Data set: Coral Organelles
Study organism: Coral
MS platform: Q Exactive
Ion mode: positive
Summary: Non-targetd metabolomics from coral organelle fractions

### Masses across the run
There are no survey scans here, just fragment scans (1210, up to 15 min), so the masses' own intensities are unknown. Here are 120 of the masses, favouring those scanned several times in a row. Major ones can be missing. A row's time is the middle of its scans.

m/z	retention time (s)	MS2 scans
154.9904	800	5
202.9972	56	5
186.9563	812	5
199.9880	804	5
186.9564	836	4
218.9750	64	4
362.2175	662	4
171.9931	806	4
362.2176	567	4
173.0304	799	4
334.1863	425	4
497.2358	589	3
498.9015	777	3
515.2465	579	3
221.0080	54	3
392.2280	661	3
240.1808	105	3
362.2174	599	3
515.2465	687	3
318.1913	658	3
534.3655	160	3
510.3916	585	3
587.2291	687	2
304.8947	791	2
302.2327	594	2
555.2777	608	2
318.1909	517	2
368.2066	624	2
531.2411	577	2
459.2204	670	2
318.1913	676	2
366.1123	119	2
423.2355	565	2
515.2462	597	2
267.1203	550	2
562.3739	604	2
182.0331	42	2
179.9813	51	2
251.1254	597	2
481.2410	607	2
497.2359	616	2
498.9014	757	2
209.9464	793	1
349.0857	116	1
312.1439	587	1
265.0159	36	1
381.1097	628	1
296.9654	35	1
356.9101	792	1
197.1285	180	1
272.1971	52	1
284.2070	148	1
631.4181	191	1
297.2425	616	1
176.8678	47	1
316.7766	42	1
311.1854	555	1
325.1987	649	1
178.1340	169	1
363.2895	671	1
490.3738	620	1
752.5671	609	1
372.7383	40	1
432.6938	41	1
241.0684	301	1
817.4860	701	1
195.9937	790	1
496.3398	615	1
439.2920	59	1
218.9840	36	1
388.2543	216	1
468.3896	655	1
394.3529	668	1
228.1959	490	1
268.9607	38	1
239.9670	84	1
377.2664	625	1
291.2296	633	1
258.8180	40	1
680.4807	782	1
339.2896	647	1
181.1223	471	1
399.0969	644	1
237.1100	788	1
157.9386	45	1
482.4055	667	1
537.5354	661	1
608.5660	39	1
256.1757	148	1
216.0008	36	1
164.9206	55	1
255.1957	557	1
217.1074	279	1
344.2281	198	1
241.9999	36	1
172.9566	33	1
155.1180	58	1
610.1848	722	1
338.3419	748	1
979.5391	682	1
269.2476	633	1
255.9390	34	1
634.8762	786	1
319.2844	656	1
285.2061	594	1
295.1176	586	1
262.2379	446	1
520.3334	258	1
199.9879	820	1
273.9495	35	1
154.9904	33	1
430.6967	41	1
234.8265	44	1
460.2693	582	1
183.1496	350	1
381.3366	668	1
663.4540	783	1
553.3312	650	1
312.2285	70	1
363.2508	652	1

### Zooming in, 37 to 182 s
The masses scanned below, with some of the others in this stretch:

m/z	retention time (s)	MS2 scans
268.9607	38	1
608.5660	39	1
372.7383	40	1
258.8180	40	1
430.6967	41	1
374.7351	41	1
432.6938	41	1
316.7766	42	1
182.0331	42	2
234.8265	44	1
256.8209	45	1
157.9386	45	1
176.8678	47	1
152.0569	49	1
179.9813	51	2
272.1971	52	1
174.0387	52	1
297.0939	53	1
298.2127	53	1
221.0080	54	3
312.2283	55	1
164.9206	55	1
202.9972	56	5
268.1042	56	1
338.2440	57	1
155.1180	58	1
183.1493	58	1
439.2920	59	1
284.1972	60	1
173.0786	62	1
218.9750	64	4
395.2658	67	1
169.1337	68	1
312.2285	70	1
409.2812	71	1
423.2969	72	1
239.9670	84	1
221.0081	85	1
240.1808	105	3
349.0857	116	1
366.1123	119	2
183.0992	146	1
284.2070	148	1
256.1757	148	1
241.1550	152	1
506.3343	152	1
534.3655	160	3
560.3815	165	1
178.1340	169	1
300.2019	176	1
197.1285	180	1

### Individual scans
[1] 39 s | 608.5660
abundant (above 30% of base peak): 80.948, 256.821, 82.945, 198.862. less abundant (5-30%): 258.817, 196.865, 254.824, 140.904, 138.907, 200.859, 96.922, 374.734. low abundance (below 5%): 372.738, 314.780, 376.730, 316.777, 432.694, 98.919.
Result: Reads as inorganic or metal-containing ion.

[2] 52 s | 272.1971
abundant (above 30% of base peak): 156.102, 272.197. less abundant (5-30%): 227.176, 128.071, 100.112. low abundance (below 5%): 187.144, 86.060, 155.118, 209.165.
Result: Best ion formula, uncertain: C13H26N3O3+. This ion alone may not settle the call.
Annotated peaks:
272.197 C13H26N3O3+ (precursor)
227.176 C12H23N2O2+ (loss of CH3NO)
187.144 C9H19N2O2+ (loss of C4H7NO)
156.102 C8H14NO2+
128.071 C6H10NO2+
100.112 C6H14N+
86.060 C4H8NO+

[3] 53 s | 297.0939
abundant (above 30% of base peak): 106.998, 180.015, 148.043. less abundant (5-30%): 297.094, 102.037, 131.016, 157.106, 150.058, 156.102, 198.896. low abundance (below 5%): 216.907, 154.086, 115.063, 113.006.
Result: Level 2: Penicillamine disulfide | C10H20N2O4S2 | [M+H]+ | CC(C)(SSC(C)(C)C(N)C(=O)O)C(N)C(=O)O. (Organic acids and derivatives > Carboxylic acids and derivatives).
Annotated peaks:
297.094 C10H21N2O4S2+ (precursor)
180.015 C5H10NO2S2+
150.058 C5H12NO2S+
148.043 C5H10NO2S+
131.016 C5H7O2S+
113.006 C5H5OS+
106.998 C3H7S2+
102.037 C4H8NS+

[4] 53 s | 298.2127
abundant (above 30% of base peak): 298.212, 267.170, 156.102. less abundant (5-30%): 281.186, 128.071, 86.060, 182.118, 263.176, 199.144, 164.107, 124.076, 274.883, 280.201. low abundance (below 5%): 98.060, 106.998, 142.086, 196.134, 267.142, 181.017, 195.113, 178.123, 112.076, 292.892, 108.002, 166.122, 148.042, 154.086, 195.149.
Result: Best ion formula, uncertain: C15H28N3O3+.
Annotated peaks:
298.212 C15H28N3O3+ (precursor)
281.186 C15H25N2O3+ (loss of NH3)
280.201 C15H26N3O2+ (loss of H2O)
267.170 C14H23N2O3+ (loss of CH5N)
263.176 C15H23N2O2+ (loss of H2O + NH3)
199.144 C10H19N2O2+ (loss of C5H9NO)
196.134 C11H18NO2+
195.113 C10H15N2O2+
182.118 C10H16NO2+
178.123 C11H16NO+
164.107 C10H14NO+
156.102 C8H14NO2+
142.086 C7H12NO2+
128.071 C6H10NO2+
124.076 C7H10NO+
112.076 C6H10NO+
98.060 C5H8NO+
86.060 C4H8NO+

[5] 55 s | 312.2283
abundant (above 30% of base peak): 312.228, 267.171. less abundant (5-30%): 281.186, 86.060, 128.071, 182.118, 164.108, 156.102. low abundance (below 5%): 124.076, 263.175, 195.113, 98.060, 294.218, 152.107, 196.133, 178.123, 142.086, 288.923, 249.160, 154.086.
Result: Ion C16H30N3O3+, likely [M+H]+ of C16H29N3O3; structure open.
Annotated peaks:
312.228 C16H30N3O3+ (precursor)
294.218 C16H28N3O2+ (loss of H2O)
281.186 C15H25N2O3+ (loss of CH5N)
267.171 C14H23N2O3+ (loss of C2H7N)
263.175 C15H23N2O2+
195.113 C10H15N2O2+
182.118 C10H16NO2+
164.108 C10H14NO+
156.102 C8H14NO2+
128.071 C6H10NO2+
124.076 C7H10NO+
98.060 C5H8NO+
86.060 C4H8NO+

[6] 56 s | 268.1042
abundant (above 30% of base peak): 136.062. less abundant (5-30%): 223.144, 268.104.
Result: Ion formula C10H14N5O4+; adduct and structure open.
Annotated peaks:
268.104 C10H14N5O4+ (precursor)
136.062 C5H6N5+
Ranked candidates for C10H13N5O4 [M+H]+:
0.14 2-(hydroxymethyl)-5-(2-imino-1H-purin-9-yl)oxolane-3,4-diol, N=c1nc2c(c[nH]1)ncn2C1OC(CO)C(O)C1O
0.08 Adenosine, Nc1ncnc2c1ncn2C1OC(CO)C(O)C1O
0.05 2-(6-aminopurin-9-yl)-5-methoxyoxolane-3,4-diol, COC1OC(n2cnc3c(N)ncnc32)C(O)C1O
0.73 other

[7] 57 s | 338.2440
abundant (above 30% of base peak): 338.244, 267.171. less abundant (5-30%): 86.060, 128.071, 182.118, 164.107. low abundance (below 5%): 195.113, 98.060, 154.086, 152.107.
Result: Ion C18H32N3O3+, likely [M+H]+ of C18H31N3O3; structure open.
Annotated peaks:
338.244 C18H32N3O3+ (precursor)
267.171 C14H23N2O3+ (loss of C4H9N)
195.113 C10H15N2O2+
182.118 C10H16NO2+
164.107 C10H14NO+
128.071 C6H10NO2+
86.060 C4H8NO+

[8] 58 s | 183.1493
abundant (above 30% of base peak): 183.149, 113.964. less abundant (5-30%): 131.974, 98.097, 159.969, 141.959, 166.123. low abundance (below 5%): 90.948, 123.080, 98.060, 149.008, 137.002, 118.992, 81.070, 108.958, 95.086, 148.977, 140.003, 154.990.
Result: Neutral losses: NH3 to 166.123. Small ions: 166.123 C10H16NO+, 98.097 C6H12N+, 98.060 C5H8NO+.

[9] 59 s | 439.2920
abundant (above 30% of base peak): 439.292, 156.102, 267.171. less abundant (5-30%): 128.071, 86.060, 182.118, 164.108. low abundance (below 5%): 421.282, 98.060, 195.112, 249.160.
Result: Candidate ion formulas, none certain: C22H39N4O5+, score 0.89. If right, neutral C22H38N4O5, [M+H]+. Under C22H39N4O5+: fragments: 421.282 C22H37N4O4+, 267.171 C14H23N2O3+, 182.118 C10H16NO2+, 164.108 C10H14NO+, 156.102 C8H14NO2+, 128.071 C6H10NO2+, 86.060 C4H8NO+.

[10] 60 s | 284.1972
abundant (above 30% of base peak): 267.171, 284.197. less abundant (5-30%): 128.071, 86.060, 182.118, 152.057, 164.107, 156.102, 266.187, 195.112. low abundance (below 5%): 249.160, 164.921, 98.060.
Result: Tentatively NCCCC(=O)N1CCC(N2CCCC2C(=O)O)CC1 (C14H25N3O3, [M+H]+).
Annotated peaks:
284.197 C14H26N3O3+ (precursor)
267.171 C14H23N2O3+ (loss of NH3)
266.187 C14H24N3O2+ (loss of H2O)
182.118 C10H16NO2+
164.107 C10H14NO+
156.102 C8H14NO2+
128.071 C6H10NO2+
86.060 C4H8NO+
Ranked candidates for C14H25N3O3 [M+H]+:
0.58 NCCCC(=O)N1CCC(N2CCCC2C(=O)O)CC1
0.42 other

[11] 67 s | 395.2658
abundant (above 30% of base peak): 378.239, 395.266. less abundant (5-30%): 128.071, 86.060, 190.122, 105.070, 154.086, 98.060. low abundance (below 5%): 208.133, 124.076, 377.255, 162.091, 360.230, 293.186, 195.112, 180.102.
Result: Ion formula C20H35N4O4+; adduct and structure open.
Annotated peaks:
395.266 C20H35N4O4+ (precursor)
378.239 C20H32N3O4+ (loss of NH3)
377.255 C20H33N4O3+ (loss of H2O)
208.133 C12H18NO2+
190.122 C12H16NO+
154.086 C8H12NO2+
128.071 C6H10NO2+
124.076 C7H10NO+
105.070 C8H9+
98.060 C5H8NO+
86.060 C4H8NO+

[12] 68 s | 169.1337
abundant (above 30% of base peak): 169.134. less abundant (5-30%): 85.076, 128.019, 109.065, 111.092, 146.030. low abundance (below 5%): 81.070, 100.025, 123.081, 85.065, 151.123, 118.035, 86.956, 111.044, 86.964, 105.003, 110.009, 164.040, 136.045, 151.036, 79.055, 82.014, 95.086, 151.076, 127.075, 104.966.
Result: Ion C9H17N2O+, likely [M+H]+ of C9H16N2O; structure open.
Annotated peaks:
169.134 C9H17N2O+ (precursor)
151.123 C9H15N2+ (loss of H2O)
111.092 C6H11N2+ (loss of C3H6O)
109.065 C7H9O+ (loss of C2H8N2)
85.076 C4H9N2+ (loss of C5H8O)
85.065 C5H9O+ (loss of C4H8N2)
81.070 C6H9+ (loss of C3H8N2O)

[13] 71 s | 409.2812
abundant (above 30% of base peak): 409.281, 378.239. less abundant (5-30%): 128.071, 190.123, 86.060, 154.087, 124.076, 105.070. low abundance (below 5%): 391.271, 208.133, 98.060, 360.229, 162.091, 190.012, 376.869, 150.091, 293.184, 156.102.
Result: Best ion formula, uncertain: C21H37N4O4+.
Annotated peaks:
409.281 C21H37N4O4+ (precursor)
391.271 C21H35N4O3+ (loss of H2O)
378.239 C20H32N3O4+ (loss of CH5N)
360.229 C20H30N3O3+
208.133 C12H18NO2+
190.123 C12H16NO+
154.087 C8H12NO2+
128.071 C6H10NO2+
124.076 C7H10NO+
105.070 C8H9+
98.060 C5H8NO+
86.060 C4H8NO+

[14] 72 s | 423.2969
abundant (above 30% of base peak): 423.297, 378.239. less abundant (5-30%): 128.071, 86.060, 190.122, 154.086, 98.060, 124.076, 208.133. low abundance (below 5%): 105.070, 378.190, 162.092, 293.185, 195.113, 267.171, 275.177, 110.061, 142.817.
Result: Neutral losses: C2H7N to 378.239. Candidate ion formulas, none certain: C22H39N4O4+, score 0.74. If right, neutral C22H38N4O4, [M+H]+. Under C22H39N4O4+: peaks explained: 378.239 C20H32N3O4+, 208.133 C12H18NO2+, 190.122 C12H16NO+, 154.086 C8H12NO2+, 128.071 C6H10NO2+, 124.076 C7H10NO+, 105.070 C8H9+, 98.060 C5H8NO+, 86.060 C4H8NO+.

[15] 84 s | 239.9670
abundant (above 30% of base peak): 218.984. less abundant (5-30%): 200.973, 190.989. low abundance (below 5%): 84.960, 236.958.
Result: Reads as inorganic or metal-containing ion.

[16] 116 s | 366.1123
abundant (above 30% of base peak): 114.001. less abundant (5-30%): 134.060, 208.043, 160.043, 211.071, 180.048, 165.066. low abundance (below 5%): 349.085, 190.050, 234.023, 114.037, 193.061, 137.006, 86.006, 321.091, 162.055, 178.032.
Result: [M+H]+, C16H19N3O5S, CC1(C)SC2C(NC(=O)C(N)c3ccc(O)cc3)C(=O)N2C1C(=O)O, Amoxicillin [level 2]. (Organoheterocyclic compounds / Lactams).
Annotated peaks:
349.085 C16H17N2O5S+ (loss of NH3)
321.091 C15H17N2O4S+ (loss of CH3NO)
234.023 C11H8NO3S+
211.071 C9H11N2O4+
208.043 C10H10NO2S+
193.061 C9H9N2O3+
190.050 C10H8NO3+
180.048 C9H10NOS+
178.032 C9H8NOS+
165.066 C8H9N2O2+
162.055 C9H8NO2+
160.043 C6H10NO2S+
137.006 C7H5OS+
134.060 C8H8NO+
114.001 C4H4NOS+
86.006 C3H4NS+

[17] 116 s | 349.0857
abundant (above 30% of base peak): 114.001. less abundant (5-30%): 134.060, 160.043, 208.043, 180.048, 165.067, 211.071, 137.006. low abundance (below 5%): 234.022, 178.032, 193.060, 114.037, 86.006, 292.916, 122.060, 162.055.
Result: Comes out with scan 16, and the two masses fit one molecule, C16H19N3O5S, as [M+H]+ there and [M+H-NH3]+ here. So this ion is probably C16H17N2O5S+.
Annotated peaks:
234.022 C11H8NO3S+
211.071 C9H11N2O4+
208.043 C10H10NO2S+
180.048 C9H10NOS+
178.032 C9H8NOS+
160.043 C6H10NO2S+
137.006 C7H5OS+
134.060 C8H8NO+
114.001 C4H4NOS+

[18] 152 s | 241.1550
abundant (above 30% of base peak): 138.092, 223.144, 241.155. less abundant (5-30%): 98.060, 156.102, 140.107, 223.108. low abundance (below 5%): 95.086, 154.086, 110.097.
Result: Ion C12H21N2O3+, likely [M+H]+ of C12H20N2O3; structure open.
Annotated peaks:
241.155 C12H21N2O3+ (precursor)
223.144 C12H19N2O2+ (loss of H2O)
156.102 C8H14NO2+ (loss of C4H7NO)
140.107 C8H14NO+
138.092 C8H12NO+
98.060 C5H8NO+
95.086 C7H11+

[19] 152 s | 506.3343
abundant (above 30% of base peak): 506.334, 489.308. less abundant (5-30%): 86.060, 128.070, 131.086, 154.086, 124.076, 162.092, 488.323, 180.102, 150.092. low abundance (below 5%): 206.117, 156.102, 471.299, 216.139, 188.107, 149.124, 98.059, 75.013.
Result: Neutral losses: NH3 to 489.308. Small ions: 156.102 C8H14NO2+, 154.086 C8H12NO2+, 150.092 C9H12NO+, 131.086 C10H11+, 128.070 C6H10NO2+, 124.076 C7H10NO+, 86.060 C4H8NO+. Candidate ion formulas, none certain: C25H48NO9+, score 0.42.

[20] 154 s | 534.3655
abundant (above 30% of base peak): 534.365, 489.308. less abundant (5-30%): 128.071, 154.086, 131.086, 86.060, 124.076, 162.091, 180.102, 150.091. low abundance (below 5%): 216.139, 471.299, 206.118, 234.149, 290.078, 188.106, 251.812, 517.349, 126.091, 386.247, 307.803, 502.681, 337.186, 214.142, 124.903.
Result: Neutral losses: C2H7N to 489.308. Small ions: 154.086 C8H12NO2+, 150.091 C9H12NO+, 131.086 C10H11+, 128.071 C6H10NO2+, 124.076 C7H10NO+, 86.060 C4H8NO+.

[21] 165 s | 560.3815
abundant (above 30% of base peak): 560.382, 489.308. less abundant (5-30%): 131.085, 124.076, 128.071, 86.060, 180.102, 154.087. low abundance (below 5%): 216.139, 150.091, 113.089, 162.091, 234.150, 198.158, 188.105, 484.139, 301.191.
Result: Small ions: 154.087 C8H12NO2+, 150.091 C9H12NO+, 131.085 C10H11+, 128.071 C6H10NO2+, 124.076 C7H10NO+, 86.060 C4H8NO+. Candidate ion formulas, none certain: C29H54NO9+, score 0.10.

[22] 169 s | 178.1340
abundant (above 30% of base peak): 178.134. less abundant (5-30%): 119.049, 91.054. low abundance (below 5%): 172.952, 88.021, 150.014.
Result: Best ion formula, uncertain: C10H16N3+.

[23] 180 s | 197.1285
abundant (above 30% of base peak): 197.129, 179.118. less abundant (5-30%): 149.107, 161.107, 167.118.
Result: Ion formula C10H17N2O2+; adduct and structure open.
Annotated peaks:
197.129 C10H17N2O2+ (precursor)
179.118 C10H15N2O+ (loss of H2O)
167.118 C9H15N2O+ (loss of CH2O)
161.107 C10H13N2+ (loss of 2 H2O)
149.107 C9H13N2+ (loss of CH4O2)

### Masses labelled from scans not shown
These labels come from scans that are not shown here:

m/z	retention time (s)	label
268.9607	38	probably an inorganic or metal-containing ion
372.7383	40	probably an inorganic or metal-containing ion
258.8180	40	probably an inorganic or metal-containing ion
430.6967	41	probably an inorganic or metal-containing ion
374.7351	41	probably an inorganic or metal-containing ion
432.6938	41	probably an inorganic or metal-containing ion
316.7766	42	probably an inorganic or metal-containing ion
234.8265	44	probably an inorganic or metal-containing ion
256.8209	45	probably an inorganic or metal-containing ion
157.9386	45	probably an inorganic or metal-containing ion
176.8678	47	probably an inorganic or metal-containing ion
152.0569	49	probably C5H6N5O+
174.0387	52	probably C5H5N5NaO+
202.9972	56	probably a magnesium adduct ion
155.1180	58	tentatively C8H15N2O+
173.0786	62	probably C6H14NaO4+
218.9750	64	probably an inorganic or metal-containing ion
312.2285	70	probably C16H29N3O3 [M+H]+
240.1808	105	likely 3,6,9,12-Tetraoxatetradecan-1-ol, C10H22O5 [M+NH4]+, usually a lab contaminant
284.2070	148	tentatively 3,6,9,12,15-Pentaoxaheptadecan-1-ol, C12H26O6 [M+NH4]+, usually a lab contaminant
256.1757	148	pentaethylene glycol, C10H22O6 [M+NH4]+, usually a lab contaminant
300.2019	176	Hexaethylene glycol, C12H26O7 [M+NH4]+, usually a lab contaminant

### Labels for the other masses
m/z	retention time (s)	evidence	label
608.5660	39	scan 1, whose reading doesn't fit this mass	unknown
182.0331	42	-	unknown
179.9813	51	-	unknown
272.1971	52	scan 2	tentatively C13H26N3O3+
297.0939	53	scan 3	putatively Penicillamine disulfide, C10H20N2O4S2 [M+H]+
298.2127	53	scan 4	tentatively C15H28N3O3+
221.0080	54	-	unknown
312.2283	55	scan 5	probably C16H29N3O3 [M+H]+
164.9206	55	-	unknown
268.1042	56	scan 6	C10H14N5O4+
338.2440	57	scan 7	probably C18H31N3O3 [M+H]+
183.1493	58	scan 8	unknown
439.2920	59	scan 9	unknown
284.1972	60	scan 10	tentatively NCCCC(=O)N1CCC(N2CCCC2C(=O)O)CC1, C14H25N3O3 [M+H]+
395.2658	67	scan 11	C20H35N4O4+
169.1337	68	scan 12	probably C9H16N2O [M+H]+
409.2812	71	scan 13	tentatively C21H37N4O4+
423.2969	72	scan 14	unknown
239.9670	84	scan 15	probably an inorganic or metal-containing ion
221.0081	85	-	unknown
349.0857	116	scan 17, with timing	probably [M+H-NH3]+ of the molecule that gives 366.1123 (putatively Amoxicillin)
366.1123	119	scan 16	putatively Amoxicillin, C16H19N3O5S [M+H]+
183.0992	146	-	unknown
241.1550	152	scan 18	probably C12H20N2O3 [M+H]+
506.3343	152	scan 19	unknown
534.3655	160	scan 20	unknown
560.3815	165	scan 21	unknown
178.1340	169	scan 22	tentatively C10H16N3+
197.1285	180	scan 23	C10H17N2O2+

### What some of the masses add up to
- At 119 s, 2 masses probably come from one molecule, putatively Amoxicillin (C16H19N3O5S): 366.1123 [M+H]+ and 349.0857 [M+H-NH3]+.